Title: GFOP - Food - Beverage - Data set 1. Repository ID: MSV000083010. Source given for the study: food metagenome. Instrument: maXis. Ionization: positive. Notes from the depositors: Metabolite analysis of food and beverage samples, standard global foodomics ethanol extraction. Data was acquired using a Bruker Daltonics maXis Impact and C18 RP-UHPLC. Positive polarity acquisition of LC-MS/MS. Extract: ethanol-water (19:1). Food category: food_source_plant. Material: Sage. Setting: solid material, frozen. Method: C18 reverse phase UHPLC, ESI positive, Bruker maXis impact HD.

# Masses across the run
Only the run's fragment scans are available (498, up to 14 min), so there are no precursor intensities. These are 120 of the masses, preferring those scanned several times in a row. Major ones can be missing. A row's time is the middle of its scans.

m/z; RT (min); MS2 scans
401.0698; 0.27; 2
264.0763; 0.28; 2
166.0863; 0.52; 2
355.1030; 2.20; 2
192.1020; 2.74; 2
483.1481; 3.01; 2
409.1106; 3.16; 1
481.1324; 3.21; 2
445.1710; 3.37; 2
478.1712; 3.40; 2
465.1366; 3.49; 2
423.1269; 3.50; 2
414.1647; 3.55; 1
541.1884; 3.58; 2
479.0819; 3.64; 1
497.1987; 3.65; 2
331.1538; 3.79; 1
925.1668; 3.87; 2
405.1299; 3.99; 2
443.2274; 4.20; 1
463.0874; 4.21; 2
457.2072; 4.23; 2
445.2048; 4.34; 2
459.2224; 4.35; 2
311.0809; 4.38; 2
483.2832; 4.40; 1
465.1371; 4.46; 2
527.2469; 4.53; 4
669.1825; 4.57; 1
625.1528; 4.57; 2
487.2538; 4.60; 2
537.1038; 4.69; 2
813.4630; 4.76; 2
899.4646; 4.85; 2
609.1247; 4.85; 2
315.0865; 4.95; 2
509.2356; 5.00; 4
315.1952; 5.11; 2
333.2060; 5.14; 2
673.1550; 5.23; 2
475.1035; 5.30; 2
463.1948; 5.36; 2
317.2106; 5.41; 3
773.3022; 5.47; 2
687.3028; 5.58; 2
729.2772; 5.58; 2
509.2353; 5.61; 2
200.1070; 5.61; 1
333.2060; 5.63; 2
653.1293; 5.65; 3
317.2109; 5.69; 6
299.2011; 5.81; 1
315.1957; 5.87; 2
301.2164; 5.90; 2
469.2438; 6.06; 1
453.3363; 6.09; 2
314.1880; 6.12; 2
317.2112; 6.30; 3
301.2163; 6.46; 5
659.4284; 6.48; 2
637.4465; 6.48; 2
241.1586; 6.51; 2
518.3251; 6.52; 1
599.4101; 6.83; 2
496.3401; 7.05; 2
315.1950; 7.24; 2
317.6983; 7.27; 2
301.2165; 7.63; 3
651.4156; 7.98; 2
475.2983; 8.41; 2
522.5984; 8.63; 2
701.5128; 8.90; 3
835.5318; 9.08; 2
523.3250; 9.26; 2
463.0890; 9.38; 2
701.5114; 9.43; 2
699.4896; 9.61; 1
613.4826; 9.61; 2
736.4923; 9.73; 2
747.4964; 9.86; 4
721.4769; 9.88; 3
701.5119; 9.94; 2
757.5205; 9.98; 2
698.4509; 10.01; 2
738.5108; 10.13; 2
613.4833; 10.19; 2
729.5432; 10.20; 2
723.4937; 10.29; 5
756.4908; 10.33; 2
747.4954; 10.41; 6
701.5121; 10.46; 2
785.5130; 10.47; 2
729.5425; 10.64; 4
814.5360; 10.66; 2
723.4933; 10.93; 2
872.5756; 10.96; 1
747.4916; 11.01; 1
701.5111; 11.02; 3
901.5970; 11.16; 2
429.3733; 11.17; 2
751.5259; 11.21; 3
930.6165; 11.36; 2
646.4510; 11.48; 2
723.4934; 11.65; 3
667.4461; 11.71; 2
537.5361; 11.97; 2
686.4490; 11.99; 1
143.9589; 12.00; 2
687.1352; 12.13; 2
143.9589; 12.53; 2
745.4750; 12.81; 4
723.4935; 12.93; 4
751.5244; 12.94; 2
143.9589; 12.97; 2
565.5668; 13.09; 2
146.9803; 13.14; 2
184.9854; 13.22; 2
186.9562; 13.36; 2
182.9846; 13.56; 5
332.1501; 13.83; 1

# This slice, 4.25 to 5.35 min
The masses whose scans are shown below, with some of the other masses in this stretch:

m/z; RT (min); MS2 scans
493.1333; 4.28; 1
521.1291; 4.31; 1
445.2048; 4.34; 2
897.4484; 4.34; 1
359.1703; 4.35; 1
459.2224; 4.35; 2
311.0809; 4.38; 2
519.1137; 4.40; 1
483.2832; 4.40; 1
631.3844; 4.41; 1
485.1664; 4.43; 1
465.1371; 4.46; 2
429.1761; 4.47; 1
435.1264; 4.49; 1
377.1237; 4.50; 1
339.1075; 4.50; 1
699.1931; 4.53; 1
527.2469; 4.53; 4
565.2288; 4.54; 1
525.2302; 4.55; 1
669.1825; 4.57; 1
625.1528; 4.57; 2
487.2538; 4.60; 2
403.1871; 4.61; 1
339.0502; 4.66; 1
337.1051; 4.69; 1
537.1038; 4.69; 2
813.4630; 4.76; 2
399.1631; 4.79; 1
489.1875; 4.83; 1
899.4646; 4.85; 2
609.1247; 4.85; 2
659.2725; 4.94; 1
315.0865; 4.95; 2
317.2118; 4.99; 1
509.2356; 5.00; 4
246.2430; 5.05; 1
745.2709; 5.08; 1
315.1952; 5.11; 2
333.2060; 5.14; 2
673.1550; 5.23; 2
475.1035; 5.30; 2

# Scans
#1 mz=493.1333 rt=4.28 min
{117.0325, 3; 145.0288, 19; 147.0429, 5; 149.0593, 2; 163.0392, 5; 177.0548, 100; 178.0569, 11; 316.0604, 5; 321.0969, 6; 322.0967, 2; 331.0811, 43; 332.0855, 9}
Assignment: The ion is C23H25O12+.
Peak formulas, by exact mass: 331.0811 = C17H15O7+; 321.0969 = C16H17O7+; 177.0548 = C10H9O3+; 163.0392 = C9H7O3+; 145.0288 = C9H5O2+

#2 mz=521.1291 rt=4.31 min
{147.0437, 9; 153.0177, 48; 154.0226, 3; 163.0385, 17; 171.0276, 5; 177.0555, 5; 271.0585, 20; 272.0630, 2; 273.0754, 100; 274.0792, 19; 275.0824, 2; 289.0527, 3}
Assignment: [M+H]+ of C24H24O13; a weak lead is O=C(O)CC(=O)OCC1OC(Oc2cc(O)c3c(c2)OC(c2ccc(O)cc2)CC3=O)C(O)C(O)C1O or something close to it.
Peak formulas, by exact mass: 273.0754 = C15H13O5+; 177.0555 = C10H9O3+; 163.0385 = C9H7O3+; 153.0177 = C7H5O4+; 147.0437 = C9H7O2+

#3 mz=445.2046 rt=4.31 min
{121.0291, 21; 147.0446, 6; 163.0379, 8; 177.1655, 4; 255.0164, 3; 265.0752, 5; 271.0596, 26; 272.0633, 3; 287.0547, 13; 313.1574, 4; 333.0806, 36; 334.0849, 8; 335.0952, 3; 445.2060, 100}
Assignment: The ion is C19H34NaO10+. This scan alone may not settle the call.

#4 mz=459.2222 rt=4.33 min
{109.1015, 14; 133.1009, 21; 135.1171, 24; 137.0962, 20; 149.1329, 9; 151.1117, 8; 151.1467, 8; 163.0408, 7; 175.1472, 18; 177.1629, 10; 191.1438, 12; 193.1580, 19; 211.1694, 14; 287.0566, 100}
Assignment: Ion C22H35O10+, likely [M+H]+ of C22H34O10; structure open.
Candidates for C22H34O10 [M+H]+, with the chance of each: CC1=CC(=O)CC(C)(C)C1CCC(C)OC1OC(COC(=O)CC(=O)O)C(O)C(O)C1O (0.47); not listed (0.53)
Peak formulas, by exact mass: 211.1694 = C13H23O2+; 193.1580 = C13H21O+; 191.1438 = C13H19O+; 177.1629 = C13H21+; 175.1472 = C13H19+; 151.1117 = C10H15O+; 149.1329 = C11H17+; 137.0962 = C9H13O+; 135.1171 = C10H15+; 133.1009 = C10H13+; 109.1015 = C8H13+

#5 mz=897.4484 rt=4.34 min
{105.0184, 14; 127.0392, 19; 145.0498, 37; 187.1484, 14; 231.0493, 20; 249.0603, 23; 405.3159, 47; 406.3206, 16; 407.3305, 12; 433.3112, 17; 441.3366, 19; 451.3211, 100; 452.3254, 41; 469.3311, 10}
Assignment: Ion formula probably C45H69O18+.
Peak formulas, by exact mass: 469.3311 = C30H45O4+; 451.3211 = C30H43O3+; 441.3366 = C29H45O3+; 433.3112 = C30H41O2+; 407.3305 = C29H43O+; 405.3159 = C29H41O+; 249.0603 = C9H13O8+; 231.0493 = C9H11O7+; 187.1484 = C14H19+; 145.0498 = C6H9O4+; 127.0392 = C6H7O3+; 105.0184 = C3H5O4+

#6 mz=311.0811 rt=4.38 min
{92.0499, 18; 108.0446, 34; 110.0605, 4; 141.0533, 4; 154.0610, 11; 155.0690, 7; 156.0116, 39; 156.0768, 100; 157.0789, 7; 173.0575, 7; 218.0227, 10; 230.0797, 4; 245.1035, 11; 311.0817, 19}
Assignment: [M+H]+ of C12H14N4O4S, probably Sulfadimethoxine, COc1cc(NS(=O)(=O)c2ccc(N)cc2)nc(OC)n1.
Candidates for C12H14N4O4S [M+H]+, with the chance of each: Sulfadimethoxine, COc1cc(NS(=O)(=O)c2ccc(N)cc2)nc(OC)n1 (0.79); sulphamoprine, COc1cc(OC)nc(NS(=O)(=O)c2ccc(N)cc2)n1 (0.09); Sulfadoxine, COc1ncnc(NS(=O)(=O)c2ccc(N)cc2)c1OC (0.05); not listed (0.07)
Peak formulas, by exact mass: 311.0817 = C12H15N4O4S+ (precursor); 245.1035 = C12H13N4O2+ (H2O2S lost); 218.0227 = C6H8N3O4S+ (C6H7N lost); 156.0768 = C6H10N3O2+; 156.0116 = C6H6NO2S+; 154.0610 = C6H8N3O2+; 108.0446 = C6H6NO+; 92.0499 = C6H6N+

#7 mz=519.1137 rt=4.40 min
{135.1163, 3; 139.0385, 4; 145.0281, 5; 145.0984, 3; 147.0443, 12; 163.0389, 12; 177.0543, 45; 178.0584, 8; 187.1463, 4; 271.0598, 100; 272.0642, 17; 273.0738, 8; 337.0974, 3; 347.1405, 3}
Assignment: [M+H]+ of C24H22O13; a weak lead is O=C(O)CC(=O)OCC1OC(Oc2cc(O)c3c(=O)cc(-c4ccc(O)cc4)oc3c2)C(O)C(O)C1O or something close to it.
Peak formulas, by exact mass: 271.0598 = C15H11O5+; 177.0543 = C10H9O3+; 163.0389 = C9H7O3+; 147.0443 = C9H7O2+; 145.0281 = C9H5O2+

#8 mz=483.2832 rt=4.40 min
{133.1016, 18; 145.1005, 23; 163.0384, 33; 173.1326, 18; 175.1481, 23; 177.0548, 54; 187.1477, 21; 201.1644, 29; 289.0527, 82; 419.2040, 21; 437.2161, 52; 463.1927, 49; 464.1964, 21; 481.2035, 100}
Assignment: Low-mass fragments fit 173.1326 C13H17+, 133.1016 C10H13+. No formula scored well. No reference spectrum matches.

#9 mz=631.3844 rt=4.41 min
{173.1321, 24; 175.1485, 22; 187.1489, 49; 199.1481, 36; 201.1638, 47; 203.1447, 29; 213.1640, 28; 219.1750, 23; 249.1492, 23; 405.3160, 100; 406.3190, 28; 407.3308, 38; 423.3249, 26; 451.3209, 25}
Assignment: The ion is C36H55O9+.
Peak formulas, by exact mass: 451.3209 = C30H43O3+; 423.3249 = C29H43O2+; 407.3308 = C29H43O+; 405.3160 = C29H41O+; 249.1492 = C15H21O3+; 219.1750 = C15H23O+; 213.1640 = C16H21+; 201.1638 = C15H21+; 199.1481 = C15H19+; 187.1489 = C14H19+; 175.1485 = C13H19+; 173.1321 = C13H17+

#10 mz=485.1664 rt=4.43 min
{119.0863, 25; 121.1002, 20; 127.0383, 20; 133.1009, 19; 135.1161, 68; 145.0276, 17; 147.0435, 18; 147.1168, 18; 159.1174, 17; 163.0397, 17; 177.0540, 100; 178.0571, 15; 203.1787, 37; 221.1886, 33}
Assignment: Ion formula probably C22H29O12+.
Candidates for C22H28O12 [M+H]+, with the chance of each: Cc1cc(=O)oc2cc(OC3OC(COC4OC(C)C(O)C(O)C4O)C(O)C(O)C3O)ccc12 (0.19); Cc1cc(=O)oc2cc(OC3OC(CO)C(O)C(O)C3OC3OC(C)C(O)C(O)C3O)ccc12 (0.08); Cc1cc(=O)oc2cc(OC3OC(CO)C(OC4OC(C)C(O)C(O)C4O)C(O)C3O)ccc12 (0.07); not listed (0.66)
Peak formulas, by exact mass: 203.1787 = C15H23+; 177.0540 = C10H9O3+; 163.0397 = C9H7O3+; 159.1174 = C12H15+; 147.1168 = C11H15+; 147.0435 = C9H7O2+; 145.0276 = C9H5O2+; 135.1161 = C10H15+; 133.1009 = C10H13+; 127.0383 = C6H7O3+; 121.1002 = C9H13+; 119.0863 = C9H11+

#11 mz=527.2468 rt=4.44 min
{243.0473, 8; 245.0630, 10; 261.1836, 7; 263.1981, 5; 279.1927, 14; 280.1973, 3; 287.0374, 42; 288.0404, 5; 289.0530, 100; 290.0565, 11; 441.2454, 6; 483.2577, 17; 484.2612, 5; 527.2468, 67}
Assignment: Ion C24H40NaO11+, likely [M+Na]+ of C24H40O11; structure open.
Peak formulas, by exact mass: 527.2468 = C24H40NaO11+ (precursor); 483.2577 = C23H40NaO9+ (CO2 lost); 441.2454 = C21H38NaO8+ (C3H2O3 lost); 289.0530 = C9H14NaO9+; 287.0374 = C9H12NaO9+; 279.1927 = C15H28NaO3+; 263.1981 = C15H28NaO2+; 245.0630 = C8H14NaO7+; 243.0473 = C8H12NaO7+

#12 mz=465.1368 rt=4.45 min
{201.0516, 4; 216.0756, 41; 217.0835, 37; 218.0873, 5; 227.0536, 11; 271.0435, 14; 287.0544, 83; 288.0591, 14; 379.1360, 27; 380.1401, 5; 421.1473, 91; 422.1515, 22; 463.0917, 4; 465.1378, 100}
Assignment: Ion formula probably C20H26NaO11+. This scan alone may not settle the call.
Peak formulas, by exact mass: 465.1378 = C20H26NaO11+ (precursor); 421.1473 = C19H26NaO9+ (CO2 lost); 379.1360 = C17H24NaO8+ (C3H2O3 lost); 271.0435 = C9H12NaO8+; 227.0536 = C8H12NaO6+; 217.0835 = C11H14NaO3+; 216.0756 = C11H13NaO3+•; 201.0516 = C10H10NaO3+

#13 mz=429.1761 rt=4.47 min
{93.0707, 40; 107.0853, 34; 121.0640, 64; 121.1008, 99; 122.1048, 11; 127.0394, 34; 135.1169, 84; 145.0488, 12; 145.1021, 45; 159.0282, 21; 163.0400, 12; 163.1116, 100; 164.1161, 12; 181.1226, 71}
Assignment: Ion C20H29O10+, likely [M+H]+ of C20H28O10; structure open.
Peak formulas, by exact mass: 181.1226 = C11H17O2+; 163.1116 = C11H15O+; 159.0282 = C6H7O5+; 145.1021 = C11H13+; 145.0488 = C6H9O4+; 135.1169 = C10H15+; 127.0394 = C6H7O3+; 121.1008 = C9H13+; 121.0640 = C8H9O+; 107.0853 = C8H11+; 93.0707 = C7H9+

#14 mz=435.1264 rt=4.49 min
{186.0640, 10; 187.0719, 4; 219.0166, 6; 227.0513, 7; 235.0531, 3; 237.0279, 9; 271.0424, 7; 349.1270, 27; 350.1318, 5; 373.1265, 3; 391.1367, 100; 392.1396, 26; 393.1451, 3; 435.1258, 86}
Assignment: Ion C19H24NaO10+, likely [M+Na]+ of C19H24O10; structure open.
Candidates for C19H24O10 [M+Na]+, with the chance of each: C=CCc1ccc(OC2OC(COC(=O)CC(=O)O)C(O)C(O)C2O)c(OC)c1 (0.34); not listed (0.66)
Peak formulas, by exact mass: 435.1258 = C19H24NaO10+ (precursor); 391.1367 = C18H24NaO8+ (CO2 lost); 271.0424 = C9H12NaO8+

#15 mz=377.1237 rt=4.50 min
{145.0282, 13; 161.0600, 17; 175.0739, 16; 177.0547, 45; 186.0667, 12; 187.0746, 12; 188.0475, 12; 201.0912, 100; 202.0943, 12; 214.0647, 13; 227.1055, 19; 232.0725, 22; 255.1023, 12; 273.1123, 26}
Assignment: Ion C19H21O8+, likely [M+H]+ of C19H20O8; structure open.
Peak formulas, by exact mass: 273.1123 = C16H17O4+; 255.1023 = C16H15O3+; 232.0725 = C13H12O4+•; 201.0912 = C13H13O2+; 188.0475 = C11H8O3+•; 187.0746 = C12H11O2+; 186.0667 = C12H10O2+•; 177.0547 = C10H9O3+; 161.0600 = C10H9O2+; 145.0282 = C9H5O2+

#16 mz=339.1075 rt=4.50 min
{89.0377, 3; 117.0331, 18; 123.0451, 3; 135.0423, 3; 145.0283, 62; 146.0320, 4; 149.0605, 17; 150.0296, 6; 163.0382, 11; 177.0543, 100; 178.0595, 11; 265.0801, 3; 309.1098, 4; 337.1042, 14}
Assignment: The ion is C16H19O8+.
Peak formulas, by exact mass: 177.0543 = C10H9O3+; 163.0382 = C9H7O3+; 149.0605 = C9H9O2+; 145.0283 = C9H5O2+; 117.0331 = C8H5O+

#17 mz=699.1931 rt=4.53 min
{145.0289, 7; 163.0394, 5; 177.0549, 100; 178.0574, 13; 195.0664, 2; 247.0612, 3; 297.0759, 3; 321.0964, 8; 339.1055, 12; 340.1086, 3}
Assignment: Ion formula probably C34H35O16+.
Peak formulas, by exact mass: 321.0964 = C16H17O7+; 177.0549 = C10H9O3+; 163.0394 = C9H7O3+; 145.0289 = C9H5O2+

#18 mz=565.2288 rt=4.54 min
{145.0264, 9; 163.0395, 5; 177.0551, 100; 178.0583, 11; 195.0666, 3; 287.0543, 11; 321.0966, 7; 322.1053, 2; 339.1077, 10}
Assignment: Ion C28H37O12+, likely [M+H]+ of C28H36O12; structure open.
Candidates for C28H36O12 [M+H]+, with the chance of each: COc1cc(C=CC(=O)OCC2OC(OCCC=CCC3C(=O)CCC3CC(=O)O)C(O)C(O)C2O)ccc1O (0.48); not listed (0.52)
Peak formulas, by exact mass: 339.1077 = C16H19O8+; 321.0966 = C16H17O7+; 287.0543 = C15H11O6+; 177.0551 = C10H9O3+; 163.0395 = C9H7O3+

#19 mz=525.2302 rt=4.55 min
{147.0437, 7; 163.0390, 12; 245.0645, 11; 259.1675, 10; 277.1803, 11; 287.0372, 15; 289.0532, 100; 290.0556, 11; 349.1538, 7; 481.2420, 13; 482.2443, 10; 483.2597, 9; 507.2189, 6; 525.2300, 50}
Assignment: Ion C24H38NaO11+, likely [M+Na]+ of C24H38O11; structure open.
Peak formulas, by exact mass: 525.2300 = C24H38NaO11+ (precursor); 507.2189 = C24H36NaO10+ (H2O lost); 481.2420 = C23H38NaO9+ (CO2 lost); 289.0532 = C9H14NaO9+; 287.0372 = C9H12NaO9+; 277.1803 = C17H25O3+; 259.1675 = C15H24NaO2+; 245.0645 = C10H13O7+; 163.0390 = C9H7O3+; 147.0437 = C9H7O2+

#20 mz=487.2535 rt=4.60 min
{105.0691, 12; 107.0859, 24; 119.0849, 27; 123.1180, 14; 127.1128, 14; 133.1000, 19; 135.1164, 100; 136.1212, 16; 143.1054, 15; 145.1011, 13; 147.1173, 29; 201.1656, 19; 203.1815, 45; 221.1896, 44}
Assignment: The ion is C24H39O10+.
Peak formulas, by exact mass: 221.1896 = C15H25O+; 147.1173 = C11H15+; 145.1011 = C11H13+; 135.1164 = C10H15+; 119.0849 = C9H11+; 107.0859 = C8H11+; 105.0691 = C8H9+

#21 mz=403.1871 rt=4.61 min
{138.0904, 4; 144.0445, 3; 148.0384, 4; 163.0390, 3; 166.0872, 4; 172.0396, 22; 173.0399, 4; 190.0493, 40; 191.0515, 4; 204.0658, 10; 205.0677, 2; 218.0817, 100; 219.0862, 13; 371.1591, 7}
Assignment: Ion C21H27N2O6+, likely [M+H]+ of C21H26N2O6; structure open.
Peak formulas, by exact mass: 371.1591 = C20H23N2O5+ (CH4O lost); 218.0817 = C12H12NO3+; 204.0658 = C11H10NO3+; 190.0493 = C10H8NO3+; 172.0396 = C10H6NO2+; 166.0872 = C9H12NO2+; 148.0384 = C8H6NO2+; 138.0904 = C8H12NO+

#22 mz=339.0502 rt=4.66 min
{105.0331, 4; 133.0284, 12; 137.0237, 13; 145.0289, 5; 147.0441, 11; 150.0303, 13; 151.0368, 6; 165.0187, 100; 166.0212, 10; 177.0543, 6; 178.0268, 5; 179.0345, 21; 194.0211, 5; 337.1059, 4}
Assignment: Ion C18H11O7+, likely [M+H]+ of C18H10O7; structure open.
Candidates for C18H10O7 [M+H]+, with the chance of each: edgeworthin, O=c1ccc2ccc(Oc3cc4cc(O)c(O)cc4oc3=O)cc2o1 (0.45); not listed (0.55)
Peak formulas, by exact mass: 165.0187 = C8H5O4+; 150.0303 = C8H6O3+•; 145.0289 = C9H5O2+; 137.0237 = C7H5O3+; 133.0284 = C8H5O2+; 105.0331 = C7H5O+

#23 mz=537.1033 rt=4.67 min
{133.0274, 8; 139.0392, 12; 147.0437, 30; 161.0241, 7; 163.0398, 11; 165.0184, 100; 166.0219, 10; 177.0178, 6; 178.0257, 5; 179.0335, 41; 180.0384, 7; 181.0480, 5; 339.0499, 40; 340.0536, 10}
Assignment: Ion C27H21O12+, likely [M+H]+ of C27H20O12; structure open.
Candidates for C27H20O12 [M+H]+, with the chance of each: Sagecoumarin, O=C(C=Cc1ccc(Oc2cc3cc(O)c(O)cc3oc2=O)c(O)c1)OC(Cc1ccc(O)c(O)c1)C(=O)O (0.24); not listed (0.76)
Peak formulas, by exact mass: 339.0499 = C18H11O7+; 179.0335 = C9H7O4+; 177.0178 = C9H5O4+; 165.0184 = C8H5O4+; 163.0398 = C9H7O3+; 161.0241 = C9H5O3+; 147.0437 = C9H7O2+; 139.0392 = C7H7O3+

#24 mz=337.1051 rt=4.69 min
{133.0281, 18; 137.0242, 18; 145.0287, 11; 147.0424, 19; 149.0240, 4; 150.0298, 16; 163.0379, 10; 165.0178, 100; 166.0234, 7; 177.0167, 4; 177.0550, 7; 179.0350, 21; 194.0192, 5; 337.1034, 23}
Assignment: [M+Na]+ of C18H18O5, probably Diethylene glycol dibenzoate, O=C(OCCOCCOC(=O)c1ccccc1)c1ccccc1. This ion alone may not settle the call.
Peak formulas, by exact mass: 337.1034 = C18H18NaO5+ (precursor); 177.0550 = C10H9O3+; 165.0178 = C8H5O4+; 147.0424 = C7H8NaO2+; 145.0287 = C9H5O2+; 137.0242 = C7H5O3+; 133.0281 = C8H5O2+

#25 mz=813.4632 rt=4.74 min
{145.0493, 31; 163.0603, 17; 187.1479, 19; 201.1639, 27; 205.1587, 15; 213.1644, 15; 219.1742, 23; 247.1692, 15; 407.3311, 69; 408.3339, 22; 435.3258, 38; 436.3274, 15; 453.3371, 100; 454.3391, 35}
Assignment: [M+H]+ of C42H68O15; a weak lead is CC1(C)CCC2(C(=O)OC3OC(COC4OC(CO)C(O)C(O)C4O)C(O)C(O)C3O)CCC3(C)C(=CCC4C5(C)CC(O)C(O)C(C)(C)C5CCC43C)C2C1O or something close to it.
Peak formulas, by exact mass: 453.3371 = C30H45O3+; 435.3258 = C30H43O2+; 407.3311 = C29H43O+; 247.1692 = C16H23O2+; 219.1742 = C15H23O+; 213.1644 = C16H21+; 205.1587 = C14H21O+; 201.1639 = C15H21+; 187.1479 = C14H19+; 163.0603 = C6H11O5+; 145.0493 = C6H9O4+

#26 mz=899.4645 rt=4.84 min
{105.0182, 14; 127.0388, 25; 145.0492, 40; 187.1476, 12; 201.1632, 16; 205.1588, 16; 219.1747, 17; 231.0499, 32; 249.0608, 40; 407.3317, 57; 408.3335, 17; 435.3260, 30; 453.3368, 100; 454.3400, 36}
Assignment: The ion is C45H71O18+.
Peak formulas, by exact mass: 453.3368 = C30H45O3+; 435.3260 = C30H43O2+; 407.3317 = C29H43O+; 249.0608 = C9H13O8+; 231.0499 = C9H11O7+; 219.1747 = C15H23O+; 205.1588 = C14H21O+; 201.1632 = C15H21+; 187.1476 = C14H19+; 145.0492 = C6H9O4+; 127.0388 = C6H7O3+; 105.0182 = C3H5O4+

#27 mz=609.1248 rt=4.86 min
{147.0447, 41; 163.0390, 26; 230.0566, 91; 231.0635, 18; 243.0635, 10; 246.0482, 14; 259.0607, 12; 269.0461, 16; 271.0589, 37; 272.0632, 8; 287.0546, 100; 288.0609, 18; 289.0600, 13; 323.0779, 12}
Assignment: Ion formula probably C30H25O14+.
Peak formulas, by exact mass: 287.0546 = C15H11O6+; 259.0607 = C14H11O5+; 230.0566 = C13H10O4+•; 163.0390 = C9H7O3+; 147.0447 = C9H7O2+

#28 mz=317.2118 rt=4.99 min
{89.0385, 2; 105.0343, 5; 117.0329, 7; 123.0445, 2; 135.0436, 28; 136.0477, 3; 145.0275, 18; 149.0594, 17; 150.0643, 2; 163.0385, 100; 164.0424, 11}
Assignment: Ion C20H29O3+, likely [M+H]+ of C20H28O3; structure open.
Candidates for C20H30O4 [M+H-H2O]+, with the chance of each: undecyl (E)-3-(3,4-dihydroxyphenyl)prop-2-enoate, CCCCCCCCCCCOC(=O)C=Cc1ccc(O)c(O)c1 (0.13); not listed (0.87)
Peak formulas, by exact mass: 163.0385 = C9H7O3+; 149.0594 = C9H9O2+; 145.0275 = C9H5O2+; 135.0436 = C8H7O2+; 117.0329 = C8H5O+; 105.0343 = C7H5O+

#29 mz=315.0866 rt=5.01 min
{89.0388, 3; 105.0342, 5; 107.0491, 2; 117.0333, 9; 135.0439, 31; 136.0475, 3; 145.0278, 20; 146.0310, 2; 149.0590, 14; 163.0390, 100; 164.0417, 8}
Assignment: Ion C17H15O6+, likely [M+H]+ of C17H14O6; structure open.
Candidates for C17H14O6 [M+H]+, with the chance of each: 3,4-Dihydroxycinnamoyl-(Z)-2-(3,4-dihydroxyphenyl)ethenol, O=C(C=Cc1ccc(O)c(O)c1)OC=Cc1ccc(O)c(O)c1 (0.27); O=C(C=Cc1ccc(O)c(O)c1)Cc1ccc(O)cc1C(=O)O (0.06); O=C(C=Cc1ccc(O)c(O)c1)OC=Cc1cc(O)cc(O)c1 (0.04); not listed (0.63)
Peak formulas, by exact mass: 163.0390 = C9H7O3+; 149.0590 = C9H9O2+; 145.0278 = C9H5O2+; 135.0439 = C8H7O2+; 117.0333 = C8H5O+; 105.0342 = C7H5O+

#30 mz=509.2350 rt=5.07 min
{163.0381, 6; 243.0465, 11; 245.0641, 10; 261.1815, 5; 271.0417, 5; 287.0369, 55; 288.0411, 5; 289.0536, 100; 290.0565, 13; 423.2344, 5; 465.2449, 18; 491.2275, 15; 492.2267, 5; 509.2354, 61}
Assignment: Ion C24H38NaO10+, likely [M+Na]+ of C24H38O10; structure open.
Peak formulas, by exact mass: 509.2354 = C24H38NaO10+ (precursor); 465.2449 = C23H38NaO8+ (CO2 lost); 423.2344 = C21H36NaO7+ (C3H2O3 lost); 289.0536 = C9H14NaO9+; 287.0369 = C9H12NaO9+; 271.0417 = C9H12NaO8+; 261.1815 = C15H26NaO2+; 245.0641 = C8H14NaO7+; 243.0465 = C8H12NaO7+; 163.0381 = C9H7O3+

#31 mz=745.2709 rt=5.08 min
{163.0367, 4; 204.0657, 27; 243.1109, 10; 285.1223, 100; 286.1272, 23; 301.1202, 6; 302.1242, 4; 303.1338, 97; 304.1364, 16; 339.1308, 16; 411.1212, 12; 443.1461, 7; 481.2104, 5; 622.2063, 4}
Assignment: Ion C38H41N4O12+, likely [M+H]+ of C38H40N4O12; structure open.
Candidates for C38H40N4O12 [M+H]+, with the chance of each: COC(=O)C1C(=O)c2c([nH]c(Cc3[nH]c(C=O)c(C)c3CCOC(=O)CC(=O)O)c2C)C1c1[nH]c(C=C2NC(=O)C(C3CO3)=C2C)c(C)c1CCC(=O)O (in silico) (0.19); not listed (0.81)
Peak formulas, by exact mass: 481.2104 = C30H29N2O4+; 443.1461 = C22H23N2O8+; 339.1308 = C14H19N4O6+; 303.1338 = C16H19N2O4+; 285.1223 = C16H17N2O3+; 243.1109 = C11H17NO5+•; 204.0657 = C11H10NO3+

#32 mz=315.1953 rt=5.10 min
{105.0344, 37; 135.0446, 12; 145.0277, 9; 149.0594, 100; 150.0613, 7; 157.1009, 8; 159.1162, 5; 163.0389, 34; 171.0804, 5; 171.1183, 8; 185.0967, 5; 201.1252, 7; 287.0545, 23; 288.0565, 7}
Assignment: The ion is C20H27O3+.
Candidates for C20H26O3 [M+H]+, with the chance of each: Estradiol acetate, CC(=O)Oc1ccc2c(c1)CCC1C2CCC2(C)C(O)CCC12 (0.25); Momilactone A, C=CC1(C)CCC2C(=CC3OC(=O)C4(C)C(=O)CCC2(C)C34)C1 (0.07); not listed (0.68)
Peak formulas, by exact mass: 185.0967 = C13H13O+; 171.0804 = C12H11O+; 163.0389 = C9H7O3+; 159.1162 = C12H15+; 157.1009 = C12H13+; 149.0594 = C9H9O2+; 145.0277 = C9H5O2+; 135.0446 = C8H7O2+; 105.0344 = C7H5O+

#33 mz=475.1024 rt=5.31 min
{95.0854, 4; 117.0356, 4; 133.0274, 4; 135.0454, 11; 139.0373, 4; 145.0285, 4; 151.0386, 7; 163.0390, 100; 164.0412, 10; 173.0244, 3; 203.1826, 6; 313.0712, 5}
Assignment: Ion C26H19O9+, likely [M+H]+ of C26H18O9; structure open.
Peak formulas, by exact mass: 313.0712 = C17H13O6+; 163.0390 = C9H7O3+; 151.0386 = C8H7O3+; 145.0285 = C9H5O2+

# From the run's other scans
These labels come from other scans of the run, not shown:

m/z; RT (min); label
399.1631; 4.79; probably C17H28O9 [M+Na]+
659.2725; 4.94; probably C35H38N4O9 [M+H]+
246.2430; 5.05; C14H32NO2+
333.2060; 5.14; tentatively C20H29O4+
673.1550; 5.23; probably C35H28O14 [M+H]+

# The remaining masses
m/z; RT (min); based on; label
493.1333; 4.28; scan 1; C23H25O12+
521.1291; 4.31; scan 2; tentatively O=C(O)CC(=O)OCC1OC(Oc2cc(O)c3c(c2)OC(c2ccc(O)cc2)CC3=O)C(O)C(O)C1O or an isomer, C24H24O13 [M+H]+
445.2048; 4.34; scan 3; probably C19H34NaO10+
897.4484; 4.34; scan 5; tentatively C45H69O18+
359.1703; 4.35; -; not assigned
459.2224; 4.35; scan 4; probably C22H34O10 [M+H]+
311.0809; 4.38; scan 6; likely Sulfadimethoxine, C12H14N4O4S [M+H]+, often an added standard
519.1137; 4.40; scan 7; tentatively O=C(O)CC(=O)OCC1OC(Oc2cc(O)c3c(=O)cc(-c4ccc(O)cc4)oc3c2)C(O)C(O)C1O or an isomer, C24H22O13 [M+H]+
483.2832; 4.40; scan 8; not assigned
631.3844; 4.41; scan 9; C36H55O9+
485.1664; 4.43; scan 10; tentatively C22H29O12+
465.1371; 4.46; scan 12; tentatively C20H26NaO11+
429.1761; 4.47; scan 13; probably C20H28O10 [M+H]+
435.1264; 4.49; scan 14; probably C19H24O10 [M+Na]+
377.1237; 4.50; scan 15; probably C19H20O8 [M+H]+
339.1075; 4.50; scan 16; C16H19O8+
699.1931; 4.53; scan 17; tentatively C34H35O16+
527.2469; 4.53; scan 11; probably C24H40O11 [M+Na]+
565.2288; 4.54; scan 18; probably C28H36O12 [M+H]+
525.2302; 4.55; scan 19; probably C24H38O11 [M+Na]+
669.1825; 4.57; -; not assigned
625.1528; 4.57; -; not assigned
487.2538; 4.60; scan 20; C24H39O10+
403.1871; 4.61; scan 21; probably C21H26N2O6 [M+H]+
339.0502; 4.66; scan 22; probably C18H10O7 [M+H]+
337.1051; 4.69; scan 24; likely Diethylene glycol dibenzoate, C18H18O5 [M+Na]+, usually a lab contaminant
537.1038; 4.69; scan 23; probably C27H20O12 [M+H]+
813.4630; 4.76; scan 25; tentatively CC1(C)CCC2(C(=O)OC3OC(COC4OC(CO)C(O)C(O)C4O)C(O)C(O)C3O)CCC3(C)C(=CCC4C5(C)CC(O)C(O)C(C)(C)C5CCC43C)C2C1O or an isomer, C42H68O15 [M+H]+
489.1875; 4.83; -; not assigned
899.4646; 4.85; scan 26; C45H71O18+
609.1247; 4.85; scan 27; tentatively C30H25O14+
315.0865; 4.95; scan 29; probably C17H14O6 [M+H]+
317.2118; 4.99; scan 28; probably C20H28O3 [M+H]+
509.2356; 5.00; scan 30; probably C24H38O10 [M+Na]+
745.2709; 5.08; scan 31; probably C38H40N4O12 [M+H]+
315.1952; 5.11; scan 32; C20H27O3+
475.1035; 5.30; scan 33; probably C26H18O9 [M+H]+